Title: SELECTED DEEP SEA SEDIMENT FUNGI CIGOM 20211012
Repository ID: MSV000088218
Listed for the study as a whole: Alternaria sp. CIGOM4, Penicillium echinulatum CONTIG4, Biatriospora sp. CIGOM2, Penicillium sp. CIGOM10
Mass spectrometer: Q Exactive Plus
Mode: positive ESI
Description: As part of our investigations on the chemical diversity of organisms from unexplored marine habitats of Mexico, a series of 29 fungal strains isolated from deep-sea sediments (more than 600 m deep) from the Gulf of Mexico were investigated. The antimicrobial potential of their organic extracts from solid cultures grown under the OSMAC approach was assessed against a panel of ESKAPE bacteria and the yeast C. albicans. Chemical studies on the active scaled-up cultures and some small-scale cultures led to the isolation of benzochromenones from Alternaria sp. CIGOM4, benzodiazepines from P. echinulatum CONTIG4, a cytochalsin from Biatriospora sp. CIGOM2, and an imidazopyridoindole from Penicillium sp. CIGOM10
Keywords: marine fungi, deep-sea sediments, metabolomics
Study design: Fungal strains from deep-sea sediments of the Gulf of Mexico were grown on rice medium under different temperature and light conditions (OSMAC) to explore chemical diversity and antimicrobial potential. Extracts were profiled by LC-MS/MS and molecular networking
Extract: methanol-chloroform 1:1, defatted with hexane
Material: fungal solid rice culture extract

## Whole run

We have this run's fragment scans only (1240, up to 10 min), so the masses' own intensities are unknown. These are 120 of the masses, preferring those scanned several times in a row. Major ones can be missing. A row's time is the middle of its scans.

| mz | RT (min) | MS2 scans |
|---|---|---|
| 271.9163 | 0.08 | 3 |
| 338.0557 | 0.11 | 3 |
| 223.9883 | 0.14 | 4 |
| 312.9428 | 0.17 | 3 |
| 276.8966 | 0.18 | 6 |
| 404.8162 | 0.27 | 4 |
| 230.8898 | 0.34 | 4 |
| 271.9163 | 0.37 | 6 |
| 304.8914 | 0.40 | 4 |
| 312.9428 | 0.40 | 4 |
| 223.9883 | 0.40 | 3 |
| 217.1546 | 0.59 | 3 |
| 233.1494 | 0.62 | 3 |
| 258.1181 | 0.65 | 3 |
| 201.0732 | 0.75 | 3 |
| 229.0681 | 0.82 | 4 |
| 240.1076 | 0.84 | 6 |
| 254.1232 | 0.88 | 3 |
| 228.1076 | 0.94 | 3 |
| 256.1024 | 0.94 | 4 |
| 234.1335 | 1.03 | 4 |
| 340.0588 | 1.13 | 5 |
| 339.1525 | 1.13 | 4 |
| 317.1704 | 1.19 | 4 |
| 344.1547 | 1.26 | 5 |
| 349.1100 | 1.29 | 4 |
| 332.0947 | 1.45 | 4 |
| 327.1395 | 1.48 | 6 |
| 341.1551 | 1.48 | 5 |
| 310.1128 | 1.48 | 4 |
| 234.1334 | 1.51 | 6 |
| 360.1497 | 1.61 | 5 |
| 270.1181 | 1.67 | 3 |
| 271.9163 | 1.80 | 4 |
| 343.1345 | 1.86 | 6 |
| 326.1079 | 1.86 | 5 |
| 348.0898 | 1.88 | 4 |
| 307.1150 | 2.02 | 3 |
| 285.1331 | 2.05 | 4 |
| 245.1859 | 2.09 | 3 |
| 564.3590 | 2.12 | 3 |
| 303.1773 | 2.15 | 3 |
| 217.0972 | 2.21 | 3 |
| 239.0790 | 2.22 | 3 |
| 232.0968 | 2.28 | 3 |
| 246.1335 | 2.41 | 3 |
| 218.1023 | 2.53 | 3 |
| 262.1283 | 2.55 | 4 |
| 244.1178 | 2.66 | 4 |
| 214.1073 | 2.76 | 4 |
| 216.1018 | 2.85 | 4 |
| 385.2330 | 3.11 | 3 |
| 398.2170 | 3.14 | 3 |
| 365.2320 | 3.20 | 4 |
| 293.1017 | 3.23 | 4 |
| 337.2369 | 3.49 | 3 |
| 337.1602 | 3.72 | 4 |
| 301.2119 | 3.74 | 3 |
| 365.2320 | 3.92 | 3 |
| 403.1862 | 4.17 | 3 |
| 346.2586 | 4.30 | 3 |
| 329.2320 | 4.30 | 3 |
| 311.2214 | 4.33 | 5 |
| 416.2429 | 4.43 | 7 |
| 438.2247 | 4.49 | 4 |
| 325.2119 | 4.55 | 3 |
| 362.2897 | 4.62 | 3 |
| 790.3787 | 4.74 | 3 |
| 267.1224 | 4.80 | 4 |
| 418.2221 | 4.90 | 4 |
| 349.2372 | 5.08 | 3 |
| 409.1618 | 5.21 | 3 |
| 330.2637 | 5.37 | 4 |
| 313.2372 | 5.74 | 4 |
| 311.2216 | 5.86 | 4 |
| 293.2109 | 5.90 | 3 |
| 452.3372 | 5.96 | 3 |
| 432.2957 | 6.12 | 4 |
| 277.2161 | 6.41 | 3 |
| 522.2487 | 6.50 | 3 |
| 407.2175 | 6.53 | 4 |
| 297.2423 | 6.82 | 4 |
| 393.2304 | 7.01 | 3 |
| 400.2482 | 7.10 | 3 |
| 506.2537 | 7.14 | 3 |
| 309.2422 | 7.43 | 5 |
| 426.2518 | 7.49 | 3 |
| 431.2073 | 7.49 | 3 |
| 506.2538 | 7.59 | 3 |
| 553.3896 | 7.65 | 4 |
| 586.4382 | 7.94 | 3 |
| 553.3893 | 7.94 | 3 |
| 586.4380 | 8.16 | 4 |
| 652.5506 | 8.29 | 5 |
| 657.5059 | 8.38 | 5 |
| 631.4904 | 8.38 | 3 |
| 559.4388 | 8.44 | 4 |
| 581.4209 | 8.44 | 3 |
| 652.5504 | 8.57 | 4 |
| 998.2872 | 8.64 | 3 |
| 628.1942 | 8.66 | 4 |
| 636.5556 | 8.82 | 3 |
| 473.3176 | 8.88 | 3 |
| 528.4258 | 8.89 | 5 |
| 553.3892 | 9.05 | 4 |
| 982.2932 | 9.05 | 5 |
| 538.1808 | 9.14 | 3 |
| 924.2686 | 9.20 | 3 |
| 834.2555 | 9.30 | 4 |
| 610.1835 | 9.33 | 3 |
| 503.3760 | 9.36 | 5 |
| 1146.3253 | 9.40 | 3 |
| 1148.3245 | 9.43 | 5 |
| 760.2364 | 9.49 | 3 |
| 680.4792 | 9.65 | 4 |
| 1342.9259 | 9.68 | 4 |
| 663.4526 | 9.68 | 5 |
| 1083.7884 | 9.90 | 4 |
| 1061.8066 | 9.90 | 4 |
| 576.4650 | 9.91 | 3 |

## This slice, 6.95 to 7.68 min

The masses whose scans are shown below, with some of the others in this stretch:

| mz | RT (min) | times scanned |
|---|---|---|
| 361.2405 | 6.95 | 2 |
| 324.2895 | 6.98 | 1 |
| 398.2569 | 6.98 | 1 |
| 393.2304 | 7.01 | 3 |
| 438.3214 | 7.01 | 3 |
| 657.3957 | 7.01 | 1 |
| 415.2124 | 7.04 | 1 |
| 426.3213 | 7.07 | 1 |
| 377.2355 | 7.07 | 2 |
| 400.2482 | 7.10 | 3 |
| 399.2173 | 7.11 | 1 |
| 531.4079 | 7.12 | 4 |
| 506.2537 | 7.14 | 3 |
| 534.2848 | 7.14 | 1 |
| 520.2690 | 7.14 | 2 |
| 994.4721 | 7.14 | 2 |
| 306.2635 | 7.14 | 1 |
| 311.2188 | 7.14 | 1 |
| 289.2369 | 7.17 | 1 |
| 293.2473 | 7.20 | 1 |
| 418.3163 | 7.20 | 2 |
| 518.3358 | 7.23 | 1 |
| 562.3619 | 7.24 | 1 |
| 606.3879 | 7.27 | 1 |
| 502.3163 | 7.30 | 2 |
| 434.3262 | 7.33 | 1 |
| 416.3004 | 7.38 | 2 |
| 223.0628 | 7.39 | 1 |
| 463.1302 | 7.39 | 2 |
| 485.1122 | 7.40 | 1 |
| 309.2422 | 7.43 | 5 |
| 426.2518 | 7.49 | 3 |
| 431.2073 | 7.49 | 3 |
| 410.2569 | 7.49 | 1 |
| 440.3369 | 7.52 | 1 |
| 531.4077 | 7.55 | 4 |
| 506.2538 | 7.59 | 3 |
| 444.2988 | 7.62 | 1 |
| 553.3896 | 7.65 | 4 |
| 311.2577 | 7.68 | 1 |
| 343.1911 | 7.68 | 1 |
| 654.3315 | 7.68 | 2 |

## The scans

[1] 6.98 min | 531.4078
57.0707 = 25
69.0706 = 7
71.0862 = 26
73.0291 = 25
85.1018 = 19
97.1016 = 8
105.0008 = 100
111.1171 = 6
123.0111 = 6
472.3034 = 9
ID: Likely CCCCCCCCCCCCOC(=O)CCSCCC(=O)OCCCCCCC(O)CCCCC or a close isomer (C30H58O5S, [M+H]+). Likely class: Carboxylic acids and derivatives.
Peak formulas, by exact mass:
  m/z 57.0707 C4H9+
  m/z 69.0706 C5H9+
  m/z 71.0862 C5H11+
  m/z 73.0291 C3H5O2+
  m/z 85.1018 C6H13+
  m/z 97.1016 C7H13+
  m/z 105.0008 C3H5O2S+
  m/z 111.1171 C8H15+
  m/z 123.0111 C3H7O3S+

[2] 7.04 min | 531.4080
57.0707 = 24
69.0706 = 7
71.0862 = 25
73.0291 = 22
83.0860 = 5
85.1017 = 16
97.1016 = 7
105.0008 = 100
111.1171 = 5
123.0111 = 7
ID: Likely CCCCCCCCCCCCOC(=O)CCSCCC(=O)OCCCCCCC(O)CCCCC or a close isomer (C30H58O5S, [M+H]+). Likely class: Carboxylic acids and derivatives.
Peak formulas, by exact mass:
  m/z 57.0707 C4H9+
  m/z 69.0706 C5H9+
  m/z 71.0862 C5H11+
  m/z 73.0291 C3H5O2+
  m/z 83.0860 C6H11+
  m/z 85.1017 C6H13+
  m/z 97.1016 C7H13+
  m/z 105.0008 C3H5O2S+
  m/z 111.1171 C8H15+
  m/z 123.0111 C3H7O3S+

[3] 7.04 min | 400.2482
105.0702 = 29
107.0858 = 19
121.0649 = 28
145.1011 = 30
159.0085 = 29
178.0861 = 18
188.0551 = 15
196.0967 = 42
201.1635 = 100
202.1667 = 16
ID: [M+H]+ of C24H33NO4, probably Altersetin, CC=CC=CC1C=CC2CC(C)CCC2C1(C)C(O)=C1C(=O)NC(C(C)O)C1=O. Likely class: Pyrrolines.
Peak formulas, by exact mass:
  m/z 105.0702 C8H9+
  m/z 107.0858 C8H11+
  m/z 121.0649 C8H9O+
  m/z 145.1011 C11H13+
  m/z 178.0861 C10H12NO2+
  m/z 196.0967 C10H14NO3+
  m/z 201.1635 C15H21+
Chance of each structure for C24H33NO4 [M+H]+:
  78% Altersetin, CC=CC=CC1C=CC2CC(C)CCC2C1(C)C(O)=C1C(=O)NC(C(C)O)C1=O
  10% CC=CC=CC1C=CC2CC(C)CCC2C1(C)C(O)=C1C(=O)C(CO)N(C)C1=O
  12% not listed

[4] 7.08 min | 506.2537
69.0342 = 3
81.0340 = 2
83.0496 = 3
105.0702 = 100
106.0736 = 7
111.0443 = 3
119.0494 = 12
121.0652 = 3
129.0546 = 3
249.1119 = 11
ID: [M+NH4]+ of C30H32O6; a weak lead is Cc1ccc(C2OCC(C3OC(c4ccc(C)cc4)OC4COC(c5ccc(C)cc5)OC43)O2)cc1 or something close to it.
Peak formulas, by exact mass:
  m/z 105.0702 C8H9+
  m/z 119.0494 C8H7O+
  m/z 249.1119 C14H17O4+
Chance of each structure for C30H32O6 [M+NH4]+:
  19% Cc1ccc(C2OCC(C3OC(c4ccc(C)cc4)OC4COC(c5ccc(C)cc5)OC43)O2)cc1
  81% not listed

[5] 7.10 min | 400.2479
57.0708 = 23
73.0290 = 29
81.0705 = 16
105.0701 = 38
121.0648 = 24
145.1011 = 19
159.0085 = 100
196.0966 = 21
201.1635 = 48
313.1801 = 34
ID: Best ion formula, uncertain: C24H34NO4+.
Peak formulas, by exact mass:
  m/z 57.0708 C4H9+
  m/z 73.0290 C3H5O2+
  m/z 81.0705 C6H9+
  m/z 105.0701 C8H9+
  m/z 121.0648 C8H9O+
  m/z 145.1011 C11H13+
  m/z 196.0966 C10H14NO3+
  m/z 201.1635 C15H21+
  m/z 313.1801 C20H25O3+ loss of C4H9NO

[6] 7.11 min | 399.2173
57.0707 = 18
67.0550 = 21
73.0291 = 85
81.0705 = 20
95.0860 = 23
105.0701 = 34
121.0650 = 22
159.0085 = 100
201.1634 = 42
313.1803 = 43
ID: Likely formula C19H36O5S ([M+Na]+, ion C19H36NaO5S+). Likely class: Carboxylic acids and derivatives. This ion alone may not settle the call.
Peak formulas, by exact mass:
  m/z 57.0707 C4H9+
  m/z 67.0550 C5H7+
  m/z 73.0291 C3H5O2+
  m/z 81.0705 C6H9+
  m/z 95.0860 C7H11+
  m/z 105.0701 C8H9+
  m/z 121.0650 C8H9O+
  m/z 201.1634 C15H21+

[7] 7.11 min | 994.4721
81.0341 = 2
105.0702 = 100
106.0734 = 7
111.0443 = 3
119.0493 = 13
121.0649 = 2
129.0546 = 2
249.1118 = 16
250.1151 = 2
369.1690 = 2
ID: Comes out with scan 4, and the two masses fit one molecule, C30H32O6, as [M+NH4]+ there and [2M+NH4]+ here. That would make the ion C60H68NO12+.
Peak formulas, by exact mass:
  m/z 105.0702 C8H9+
  m/z 119.0493 C8H7O+
  m/z 249.1118 C14H17O4+

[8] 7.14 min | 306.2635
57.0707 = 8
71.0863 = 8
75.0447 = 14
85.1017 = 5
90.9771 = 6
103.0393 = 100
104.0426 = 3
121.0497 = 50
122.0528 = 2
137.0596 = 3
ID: Likely formula C16H32O4 ([M+NH4]+, ion C16H36NO4+).
Peak formulas, by exact mass:
  m/z 57.0707 C4H9+
  m/z 71.0863 C5H11+
  m/z 75.0447 C3H7O2+
  m/z 85.1017 C6H13+
  m/z 103.0393 C4H7O3+
  m/z 121.0497 C4H9O4+

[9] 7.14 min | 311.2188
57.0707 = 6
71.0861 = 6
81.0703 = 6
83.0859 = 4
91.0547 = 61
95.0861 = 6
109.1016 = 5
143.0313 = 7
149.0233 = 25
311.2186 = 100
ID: Elutes with scan 8, and together they fit one molecule, C16H32O4, as [M+NH4]+ there and [M+Na]+ here. So this ion is probably C16H32NaO4+.
Peak formulas, by exact mass:
  m/z 57.0707 C4H9+
  m/z 71.0861 C5H11+
  m/z 81.0703 C6H9+
  m/z 83.0859 C6H11+
  m/z 91.0547 C7H7+
  m/z 95.0861 C7H11+
  m/z 109.1016 C8H13+
  m/z 143.0313 C4H8NaO4+
  m/z 311.2186 C16H32NaO4+ (precursor)

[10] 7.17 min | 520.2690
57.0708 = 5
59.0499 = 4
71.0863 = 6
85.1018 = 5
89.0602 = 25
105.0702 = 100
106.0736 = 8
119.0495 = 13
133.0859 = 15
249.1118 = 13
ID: Fragments with one fitting formula: 133.0859 C6H13O3+, 105.0702 C8H9+, 89.0602 C4H9O2+, 85.1018 C6H13+.

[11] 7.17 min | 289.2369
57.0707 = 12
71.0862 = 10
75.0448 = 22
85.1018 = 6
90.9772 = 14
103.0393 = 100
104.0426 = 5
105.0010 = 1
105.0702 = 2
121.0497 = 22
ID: Appears at about the same time as scan 8, and the two masses fit one molecule, C16H32O4, as [M+NH4]+ there and [M+H]+ here. The ion is then C16H33O4+.
Peak formulas, by exact mass:
  m/z 57.0707 C4H9+
  m/z 71.0862 C5H11+
  m/z 75.0448 C3H7O2+
  m/z 85.1018 C6H13+
  m/z 103.0393 C4H7O3+
  m/z 121.0497 C4H9O4+
Chance of each structure for C16H32O4 [M+H]+:
  12% dodecyl 2-(2-hydroxyethoxy)acetate, CCCCCCCCCCCCOC(=O)COCCO
  88% not listed

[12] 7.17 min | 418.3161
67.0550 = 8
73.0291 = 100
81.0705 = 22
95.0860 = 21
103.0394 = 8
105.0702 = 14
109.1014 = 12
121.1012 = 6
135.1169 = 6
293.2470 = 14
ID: Likely formula C22H40O6 ([M+NH4]+, ion C22H44NO6+).
Peak formulas, by exact mass:
  m/z 67.0550 C5H7+
  m/z 73.0291 C3H5O2+
  m/z 81.0705 C6H9+
  m/z 95.0860 C7H11+
  m/z 103.0394 C4H7O3+
  m/z 105.0702 C8H9+
  m/z 109.1014 C8H13+
  m/z 121.1012 C9H13+
  m/z 135.1169 C10H15+

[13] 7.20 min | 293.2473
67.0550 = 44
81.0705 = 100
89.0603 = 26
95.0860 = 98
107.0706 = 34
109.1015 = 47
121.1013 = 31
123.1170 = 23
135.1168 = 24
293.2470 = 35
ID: A weak lead: FA 18:3 methyl ester, C19H32O2, [M+H]+.
Peak formulas, by exact mass:
  m/z 67.0550 C5H7+
  m/z 81.0705 C6H9+
  m/z 95.0860 C7H11+
  m/z 109.1015 C8H13+
  m/z 121.1013 C9H13+
  m/z 123.1170 C9H15+
  m/z 135.1168 C10H15+
  m/z 293.2470 C19H33O2+ (precursor)

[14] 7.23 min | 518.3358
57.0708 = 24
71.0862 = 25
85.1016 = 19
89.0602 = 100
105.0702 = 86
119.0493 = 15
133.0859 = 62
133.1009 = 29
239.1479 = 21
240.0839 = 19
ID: Fragments with one fitting formula: 133.0859 C6H13O3+, 105.0702 C8H9+, 89.0602 C4H9O2+, 85.1016 C6H13+.

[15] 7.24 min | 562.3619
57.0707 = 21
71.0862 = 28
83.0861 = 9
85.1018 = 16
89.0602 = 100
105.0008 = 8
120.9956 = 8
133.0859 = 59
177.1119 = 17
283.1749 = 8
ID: [M+NH4]+ of C25H52O10S; a weak lead is CCCCCCCCCCCCCOCCOCCOCCOCCOCCOCCOS(=O)(=O)O or something close to it. Likely class: Organic sulfuric acids and derivatives.
Peak formulas, by exact mass:
  m/z 57.0707 C4H9+
  m/z 71.0862 C5H11+
  m/z 83.0861 C6H11+
  m/z 85.1018 C6H13+
  m/z 89.0602 C4H9O2+
  m/z 105.0008 C3H5O2S+
  m/z 120.9956 C3H5O3S+
  m/z 133.0859 C6H13O3+
  m/z 177.1119 C8H17O4+
  m/z 283.1749 C12H27O7+

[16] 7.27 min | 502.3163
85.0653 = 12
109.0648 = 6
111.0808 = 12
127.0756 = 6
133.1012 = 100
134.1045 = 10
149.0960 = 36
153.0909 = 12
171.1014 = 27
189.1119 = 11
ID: [M+NH4]+ of C29H40O6, probably CCCc1ccc(C2OC(C(O)CO)C3OC(c4ccc(CCC)cc4)OC(CCC)C3O2)cc1. Likely class: Benzene and substituted derivatives.
Peak formulas, by exact mass:
  m/z 85.0653 C5H9O+
  m/z 109.0648 C7H9O+
  m/z 111.0808 C7H11O+
  m/z 127.0756 C7H11O2+
  m/z 133.1012 C10H13+
  m/z 149.0960 C10H13O+
  m/z 153.0909 C9H13O2+
  m/z 171.1014 C9H15O3+
  m/z 189.1119 C9H17O4+
Chance of each structure for C29H40O6 [M+NH4]+:
  81% CCCc1ccc(C2OC(C(O)CO)C3OC(c4ccc(CCC)cc4)OC(CCC)C3O2)cc1
  19% not listed

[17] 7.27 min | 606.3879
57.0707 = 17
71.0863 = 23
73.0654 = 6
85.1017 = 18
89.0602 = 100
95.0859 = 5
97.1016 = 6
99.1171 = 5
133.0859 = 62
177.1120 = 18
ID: [M+NH4]+ of C27H56O11S; a weak lead is CCCCCCCCCCCCCOCCOCCOCCOCCOCCOCCOCCOS(=O)(=O)O or something close to it. Likely class: Organic sulfuric acids and derivatives.
Peak formulas, by exact mass:
  m/z 57.0707 C4H9+
  m/z 71.0863 C5H11+
  m/z 73.0654 C4H9O+
  m/z 85.1017 C6H13+
  m/z 89.0602 C4H9O2+
  m/z 95.0859 C7H11+
  m/z 97.1016 C7H13+
  m/z 99.1171 C7H15+
  m/z 133.0859 C6H13O3+
  m/z 177.1120 C8H17O4+

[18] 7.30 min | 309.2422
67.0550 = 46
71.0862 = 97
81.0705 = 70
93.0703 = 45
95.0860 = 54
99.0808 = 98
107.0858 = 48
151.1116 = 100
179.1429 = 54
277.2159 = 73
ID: Likely the lipid FA 18:3;O methyl ester (C19H32O3, [M+H]+).
Peak formulas, by exact mass:
  m/z 67.0550 C5H7+
  m/z 71.0862 C5H11+
  m/z 81.0705 C6H9+
  m/z 93.0703 C7H9+
  m/z 95.0860 C7H11+
  m/z 99.0808 C6H11O+
  m/z 107.0858 C8H11+
  m/z 151.1116 C10H15O+
  m/z 179.1429 C12H19O+
  m/z 277.2159 C18H29O2+ loss of CH4O

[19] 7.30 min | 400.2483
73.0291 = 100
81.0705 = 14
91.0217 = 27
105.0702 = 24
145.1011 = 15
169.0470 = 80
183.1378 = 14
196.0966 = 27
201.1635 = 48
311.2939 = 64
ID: Best ion formula, uncertain: C24H34NO4+.
Peak formulas, by exact mass:
  m/z 73.0291 C3H5O2+
  m/z 81.0705 C6H9+
  m/z 105.0702 C8H9+
  m/z 145.1011 C11H13+
  m/z 183.1378 C11H19O2+
  m/z 196.0966 C10H14NO3+
  m/z 201.1635 C15H21+

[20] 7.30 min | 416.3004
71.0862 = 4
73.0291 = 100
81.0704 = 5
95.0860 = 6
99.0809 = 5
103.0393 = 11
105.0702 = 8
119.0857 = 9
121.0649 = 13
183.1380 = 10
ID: Likely formula C22H38O6 ([M+NH4]+, ion C22H42NO6+).
Peak formulas, by exact mass:
  m/z 73.0291 C3H5O2+
  m/z 81.0704 C6H9+
  m/z 95.0860 C7H11+
  m/z 99.0809 C6H11O+
  m/z 103.0393 C4H7O3+
  m/z 105.0702 C8H9+
  m/z 119.0857 C9H11+
  m/z 121.0649 C8H9O+
  m/z 183.1380 C11H19O2+

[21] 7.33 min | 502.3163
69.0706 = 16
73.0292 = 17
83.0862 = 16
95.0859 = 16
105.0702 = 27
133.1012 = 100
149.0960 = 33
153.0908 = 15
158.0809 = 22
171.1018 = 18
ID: The ion is C29H44NO6+. Likely class: Benzene and substituted derivatives.
Peak formulas, by exact mass:
  m/z 69.0706 C5H9+
  m/z 73.0292 C3H5O2+
  m/z 83.0862 C6H11+
  m/z 95.0859 C7H11+
  m/z 105.0702 C8H9+
  m/z 133.1012 C10H13+
  m/z 149.0960 C10H13O+
  m/z 153.0908 C9H13O2+
  m/z 158.0809 C7H12NO3+
  m/z 171.1018 C9H15O3+

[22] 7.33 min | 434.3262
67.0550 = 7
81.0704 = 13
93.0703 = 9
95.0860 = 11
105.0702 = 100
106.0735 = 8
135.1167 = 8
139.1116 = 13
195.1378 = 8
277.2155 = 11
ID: The ion is C26H44NO4+.
Peak formulas, by exact mass:
  m/z 67.0550 C5H7+
  m/z 81.0704 C6H9+
  m/z 93.0703 C7H9+
  m/z 95.0860 C7H11+
  m/z 105.0702 C8H9+
  m/z 135.1167 C10H15+
  m/z 139.1116 C9H15O+
  m/z 195.1378 C12H19O2+

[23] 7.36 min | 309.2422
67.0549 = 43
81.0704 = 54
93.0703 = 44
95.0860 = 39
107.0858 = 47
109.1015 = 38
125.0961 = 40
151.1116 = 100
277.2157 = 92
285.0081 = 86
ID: Likely the lipid FA 18:3;O methyl ester (C19H32O3, [M+H]+).
Peak formulas, by exact mass:
  m/z 67.0549 C5H7+
  m/z 81.0704 C6H9+
  m/z 93.0703 C7H9+
  m/z 95.0860 C7H11+
  m/z 107.0858 C8H11+
  m/z 109.1015 C8H13+
  m/z 125.0961 C8H13O+
  m/z 151.1116 C10H15O+

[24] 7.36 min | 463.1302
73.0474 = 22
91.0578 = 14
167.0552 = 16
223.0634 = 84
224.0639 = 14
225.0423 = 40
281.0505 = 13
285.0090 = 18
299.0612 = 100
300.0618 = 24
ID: No annotation.

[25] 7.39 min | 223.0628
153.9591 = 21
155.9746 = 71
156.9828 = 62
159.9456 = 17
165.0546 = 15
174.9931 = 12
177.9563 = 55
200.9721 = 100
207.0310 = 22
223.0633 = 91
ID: No confident match or formula.

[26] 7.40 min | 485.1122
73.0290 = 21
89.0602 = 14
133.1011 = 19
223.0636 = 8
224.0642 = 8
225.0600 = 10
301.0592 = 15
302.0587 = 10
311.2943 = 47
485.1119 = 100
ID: Reads as siloxane background ion.

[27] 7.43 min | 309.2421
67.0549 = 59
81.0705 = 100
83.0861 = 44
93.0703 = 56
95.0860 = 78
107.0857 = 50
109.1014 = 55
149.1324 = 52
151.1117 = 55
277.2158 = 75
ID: A weak lead: FA 18:3;O methyl ester, C19H32O3, [M+H]+.
Peak formulas, by exact mass:
  m/z 67.0549 C5H7+
  m/z 81.0705 C6H9+
  m/z 83.0861 C6H11+
  m/z 93.0703 C7H9+
  m/z 95.0860 C7H11+
  m/z 107.0857 C8H11+
  m/z 109.1014 C8H13+
  m/z 149.1324 C11H17+
  m/z 151.1117 C10H15O+

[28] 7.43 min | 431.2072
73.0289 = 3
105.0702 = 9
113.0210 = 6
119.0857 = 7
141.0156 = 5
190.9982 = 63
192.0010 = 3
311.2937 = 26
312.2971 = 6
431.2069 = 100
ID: Fragments with one fitting formula: 119.0857 C9H11+, 105.0702 C8H9+, 73.0289 C3H5O2+.

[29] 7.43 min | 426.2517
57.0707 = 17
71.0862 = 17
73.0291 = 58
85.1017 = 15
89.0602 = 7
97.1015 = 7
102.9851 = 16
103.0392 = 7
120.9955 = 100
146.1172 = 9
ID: Fragments with one fitting formula: 103.0392 C4H7O3+, 97.1015 C7H13+, 89.0602 C4H9O2+, 85.1017 C6H13+.

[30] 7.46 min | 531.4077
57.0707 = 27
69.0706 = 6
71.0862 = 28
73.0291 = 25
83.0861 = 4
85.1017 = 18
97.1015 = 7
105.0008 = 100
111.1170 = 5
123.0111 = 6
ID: Likely CCCCCCCCCCCCOC(=O)CCSCCC(=O)OCCCCCCC(O)CCCCC or a close isomer (C30H58O5S, [M+H]+). Likely class: Carboxylic acids and derivatives.
Peak formulas, by exact mass:
  m/z 57.0707 C4H9+
  m/z 69.0706 C5H9+
  m/z 71.0862 C5H11+
  m/z 73.0291 C3H5O2+
  m/z 83.0861 C6H11+
  m/z 85.1017 C6H13+
  m/z 97.1015 C7H13+
  m/z 105.0008 C3H5O2S+
  m/z 111.1170 C8H15+
  m/z 123.0111 C3H7O3S+

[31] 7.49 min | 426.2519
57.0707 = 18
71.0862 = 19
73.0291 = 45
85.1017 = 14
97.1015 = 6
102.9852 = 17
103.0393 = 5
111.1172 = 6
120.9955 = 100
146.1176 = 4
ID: Fragments with one fitting formula: 111.1172 C8H15+, 103.0393 C4H7O3+, 97.1015 C7H13+, 85.1017 C6H13+.

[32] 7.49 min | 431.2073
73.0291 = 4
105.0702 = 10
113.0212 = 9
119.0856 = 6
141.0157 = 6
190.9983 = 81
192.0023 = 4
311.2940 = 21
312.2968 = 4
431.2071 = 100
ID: Fragments with one fitting formula: 119.0856 C9H11+, 105.0702 C8H9+. Ranked ion formulas (unconfirmed): C19H36NaO7S+ 0.10.

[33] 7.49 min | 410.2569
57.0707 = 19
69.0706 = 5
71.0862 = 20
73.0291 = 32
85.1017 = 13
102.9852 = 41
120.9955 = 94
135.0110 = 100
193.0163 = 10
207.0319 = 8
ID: Best ion formula, uncertain: C19H40NO6S+.
Peak formulas, by exact mass:
  m/z 57.0707 C4H9+
  m/z 69.0706 C5H9+
  m/z 71.0862 C5H11+
  m/z 73.0291 C3H5O2+
  m/z 85.1017 C6H13+
  m/z 102.9852 C3H3O2S+
  m/z 120.9955 C3H5O3S+
  m/z 135.0110 C4H7O3S+
Chance of each structure for C19H36O6S [M+NH4]+:
  15% CCCCCCCCCCCCOC(=O)CCS(=O)(=O)CCC(=O)OC (in silico)
  85% not listed

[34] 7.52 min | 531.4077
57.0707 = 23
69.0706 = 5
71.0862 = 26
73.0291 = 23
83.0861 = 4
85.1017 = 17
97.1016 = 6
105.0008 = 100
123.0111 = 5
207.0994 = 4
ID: Likely CCCCCCCCCCCCOC(=O)CCSCCC(=O)OCCCCCCC(O)CCCCC or a close isomer (C30H58O5S, [M+H]+). Likely class: Carboxylic acids and derivatives.
Peak formulas, by exact mass:
  m/z 57.0707 C4H9+
  m/z 69.0706 C5H9+
  m/z 71.0862 C5H11+
  m/z 73.0291 C3H5O2+
  m/z 83.0861 C6H11+
  m/z 85.1017 C6H13+
  m/z 97.1016 C7H13+
  m/z 105.0008 C3H5O2S+
  m/z 123.0111 C3H7O3S+

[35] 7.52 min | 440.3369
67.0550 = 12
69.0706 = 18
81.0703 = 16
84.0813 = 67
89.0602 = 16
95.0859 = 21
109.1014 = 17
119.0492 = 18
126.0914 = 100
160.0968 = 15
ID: Best ion formula, uncertain: C25H46NO5+.
Peak formulas, by exact mass:
  m/z 67.0550 C5H7+
  m/z 69.0706 C5H9+
  m/z 81.0703 C6H9+
  m/z 84.0813 C5H10N+
  m/z 95.0859 C7H11+
  m/z 109.1014 C8H13+
  m/z 119.0492 C8H7O+
  m/z 126.0914 C7H12NO+
  m/z 160.0968 C7H14NO3+

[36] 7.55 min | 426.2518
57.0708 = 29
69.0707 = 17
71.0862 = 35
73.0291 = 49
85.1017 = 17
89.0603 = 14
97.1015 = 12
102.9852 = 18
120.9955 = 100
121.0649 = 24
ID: Fragments with one fitting formula: 121.0649 C8H9O+, 97.1015 C7H13+, 89.0603 C4H9O2+, 85.1017 C6H13+.

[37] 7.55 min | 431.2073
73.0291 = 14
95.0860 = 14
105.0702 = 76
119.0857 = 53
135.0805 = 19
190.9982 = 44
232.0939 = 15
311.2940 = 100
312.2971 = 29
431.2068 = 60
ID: Fragments with one fitting formula: 135.0805 C9H11O+, 119.0857 C9H11+, 105.0702 C8H9+, 95.0860 C7H11+.

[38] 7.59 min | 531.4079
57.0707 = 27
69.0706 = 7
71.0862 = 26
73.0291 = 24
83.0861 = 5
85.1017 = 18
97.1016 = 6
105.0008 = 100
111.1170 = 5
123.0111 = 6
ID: Likely CCCCCCCCCCCCOC(=O)CCSCCC(=O)OCCCCCCC(O)CCCCC or a close isomer (C30H58O5S, [M+H]+). Likely class: Carboxylic acids and derivatives.
Peak formulas, by exact mass:
  m/z 57.0707 C4H9+
  m/z 69.0706 C5H9+
  m/z 71.0862 C5H11+
  m/z 73.0291 C3H5O2+
  m/z 83.0861 C6H11+
  m/z 85.1017 C6H13+
  m/z 97.1016 C7H13+
  m/z 105.0008 C3H5O2S+
  m/z 111.1170 C8H15+
  m/z 123.0111 C3H7O3S+

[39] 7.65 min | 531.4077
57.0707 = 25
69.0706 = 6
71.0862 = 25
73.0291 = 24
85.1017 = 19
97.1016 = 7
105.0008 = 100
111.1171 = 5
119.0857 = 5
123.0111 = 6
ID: Likely CCCCCCCCCCCCOC(=O)CCSCCC(=O)OCCCCCCC(O)CCCCC or a close isomer (C30H58O5S, [M+H]+). Likely class: Carboxylic acids and derivatives.
Peak formulas, by exact mass:
  m/z 57.0707 C4H9+
  m/z 69.0706 C5H9+
  m/z 71.0862 C5H11+
  m/z 73.0291 C3H5O2+
  m/z 85.1017 C6H13+
  m/z 97.1016 C7H13+
  m/z 105.0008 C3H5O2S+
  m/z 111.1171 C8H15+
  m/z 119.0857 C9H11+
  m/z 123.0111 C3H7O3S+

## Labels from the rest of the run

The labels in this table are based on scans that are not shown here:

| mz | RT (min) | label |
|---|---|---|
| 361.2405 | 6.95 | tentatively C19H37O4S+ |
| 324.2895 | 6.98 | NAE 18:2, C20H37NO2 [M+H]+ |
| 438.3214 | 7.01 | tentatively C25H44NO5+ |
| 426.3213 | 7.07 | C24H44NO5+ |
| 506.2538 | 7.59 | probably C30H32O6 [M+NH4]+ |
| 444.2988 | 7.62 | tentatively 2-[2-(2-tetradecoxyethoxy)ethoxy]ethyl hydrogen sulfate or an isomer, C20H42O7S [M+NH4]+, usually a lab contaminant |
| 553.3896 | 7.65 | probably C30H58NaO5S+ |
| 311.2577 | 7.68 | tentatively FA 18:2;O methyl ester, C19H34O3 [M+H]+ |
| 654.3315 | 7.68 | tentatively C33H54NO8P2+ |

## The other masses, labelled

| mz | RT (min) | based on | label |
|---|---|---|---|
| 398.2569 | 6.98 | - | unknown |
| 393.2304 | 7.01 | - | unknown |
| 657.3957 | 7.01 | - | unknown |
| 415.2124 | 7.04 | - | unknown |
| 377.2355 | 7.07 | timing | probably [M+H]+ of the molecule that gives 399.2173 (C19H36O5S) |
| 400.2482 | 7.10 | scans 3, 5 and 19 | likely Altersetin, C24H33NO4 [M+H]+ |
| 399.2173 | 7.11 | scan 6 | probably C19H36O5S [M+Na]+ |
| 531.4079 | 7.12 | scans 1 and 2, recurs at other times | likely CCCCCCCCCCCCOC(=O)CCSCCC(=O)OCCCCCCC(O)CCCCC or an isomer, C30H58O5S [M+H]+, usually a lab contaminant (perhaps background, or a peak's tail) |
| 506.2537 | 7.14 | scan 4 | tentatively Cc1ccc(C2OCC(C3OC(c4ccc(C)cc4)OC4COC(c5ccc(C)cc5)OC43)O2)cc1 or an isomer, C30H32O6 [M+NH4]+, usually a lab contaminant |
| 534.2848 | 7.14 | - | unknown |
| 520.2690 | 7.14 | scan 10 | unknown |
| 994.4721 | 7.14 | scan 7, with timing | probably [2M+NH4]+ of the molecule that gives 506.2537 (C30H32O6), usually a lab contaminant |
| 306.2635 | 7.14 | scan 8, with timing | probably [M+NH4]+ of the molecule that gives 289.2369 (C16H32O4) |
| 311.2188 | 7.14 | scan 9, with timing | probably [M+Na]+ of the molecule that gives 289.2369 (C16H32O4) |
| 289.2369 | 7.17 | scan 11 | probably C16H32O4 [M+H]+ |
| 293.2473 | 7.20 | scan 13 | tentatively FA 18:3 methyl ester, C19H32O2 [M+H]+ |
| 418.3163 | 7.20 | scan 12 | probably C22H40O6 [M+NH4]+ |
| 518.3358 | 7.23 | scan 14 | unknown |
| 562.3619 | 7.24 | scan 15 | tentatively CCCCCCCCCCCCCOCCOCCOCCOCCOCCOCCOS(=O)(=O)O or an isomer, C25H52O10S [M+NH4]+, usually a lab contaminant |
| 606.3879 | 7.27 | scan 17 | tentatively CCCCCCCCCCCCCOCCOCCOCCOCCOCCOCCOCCOS(=O)(=O)O or an isomer, C27H56O11S [M+NH4]+, usually a lab contaminant |
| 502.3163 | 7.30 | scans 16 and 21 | likely CCCc1ccc(C2OC(C(O)CO)C3OC(c4ccc(CCC)cc4)OC(CCC)C3O2)cc1, C29H40O6 [M+NH4]+ |
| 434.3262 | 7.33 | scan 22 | C26H44NO4+ |
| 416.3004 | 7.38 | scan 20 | probably C22H38O6 [M+NH4]+ |
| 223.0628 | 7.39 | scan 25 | unknown |
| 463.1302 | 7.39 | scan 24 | unknown |
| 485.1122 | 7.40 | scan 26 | probably a siloxane background ion |
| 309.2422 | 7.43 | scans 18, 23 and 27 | likely FA 18:3;O methyl ester, C19H32O3 [M+H]+ |
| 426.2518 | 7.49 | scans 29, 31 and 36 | unknown |
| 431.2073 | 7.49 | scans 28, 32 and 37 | unknown |
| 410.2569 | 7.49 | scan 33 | tentatively C19H40NO6S+ |
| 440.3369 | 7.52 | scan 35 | tentatively C25H46NO5+ |
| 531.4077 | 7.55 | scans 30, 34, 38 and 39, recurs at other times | likely CCCCCCCCCCCCOC(=O)CCSCCC(=O)OCCCCCCC(O)CCCCC or an isomer, C30H58O5S [M+H]+, usually a lab contaminant (perhaps background, or a peak's tail) |
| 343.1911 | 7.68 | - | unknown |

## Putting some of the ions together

- At 7.11 min, 2 masses probably come from one molecule, C19H36O5S: 399.2173 [M+Na]+ and 377.2355 [M+H]+.
- At 7.14 min, 2 masses probably come from one molecule, tentatively Cc1ccc(C2OCC(C3OC(c4ccc(C)cc4)OC4COC(c5ccc(C)cc5)OC43)O2)cc1 or an isomer (C30H32O6), usually a lab contaminant: 506.2537 [M+NH4]+ and 994.4721 [2M+NH4]+.
- At 7.17 min, 3 masses probably come from one molecule, C16H32O4: 289.2369 [M+H]+, 311.2188 [M+Na]+ and 306.2635 [M+NH4]+.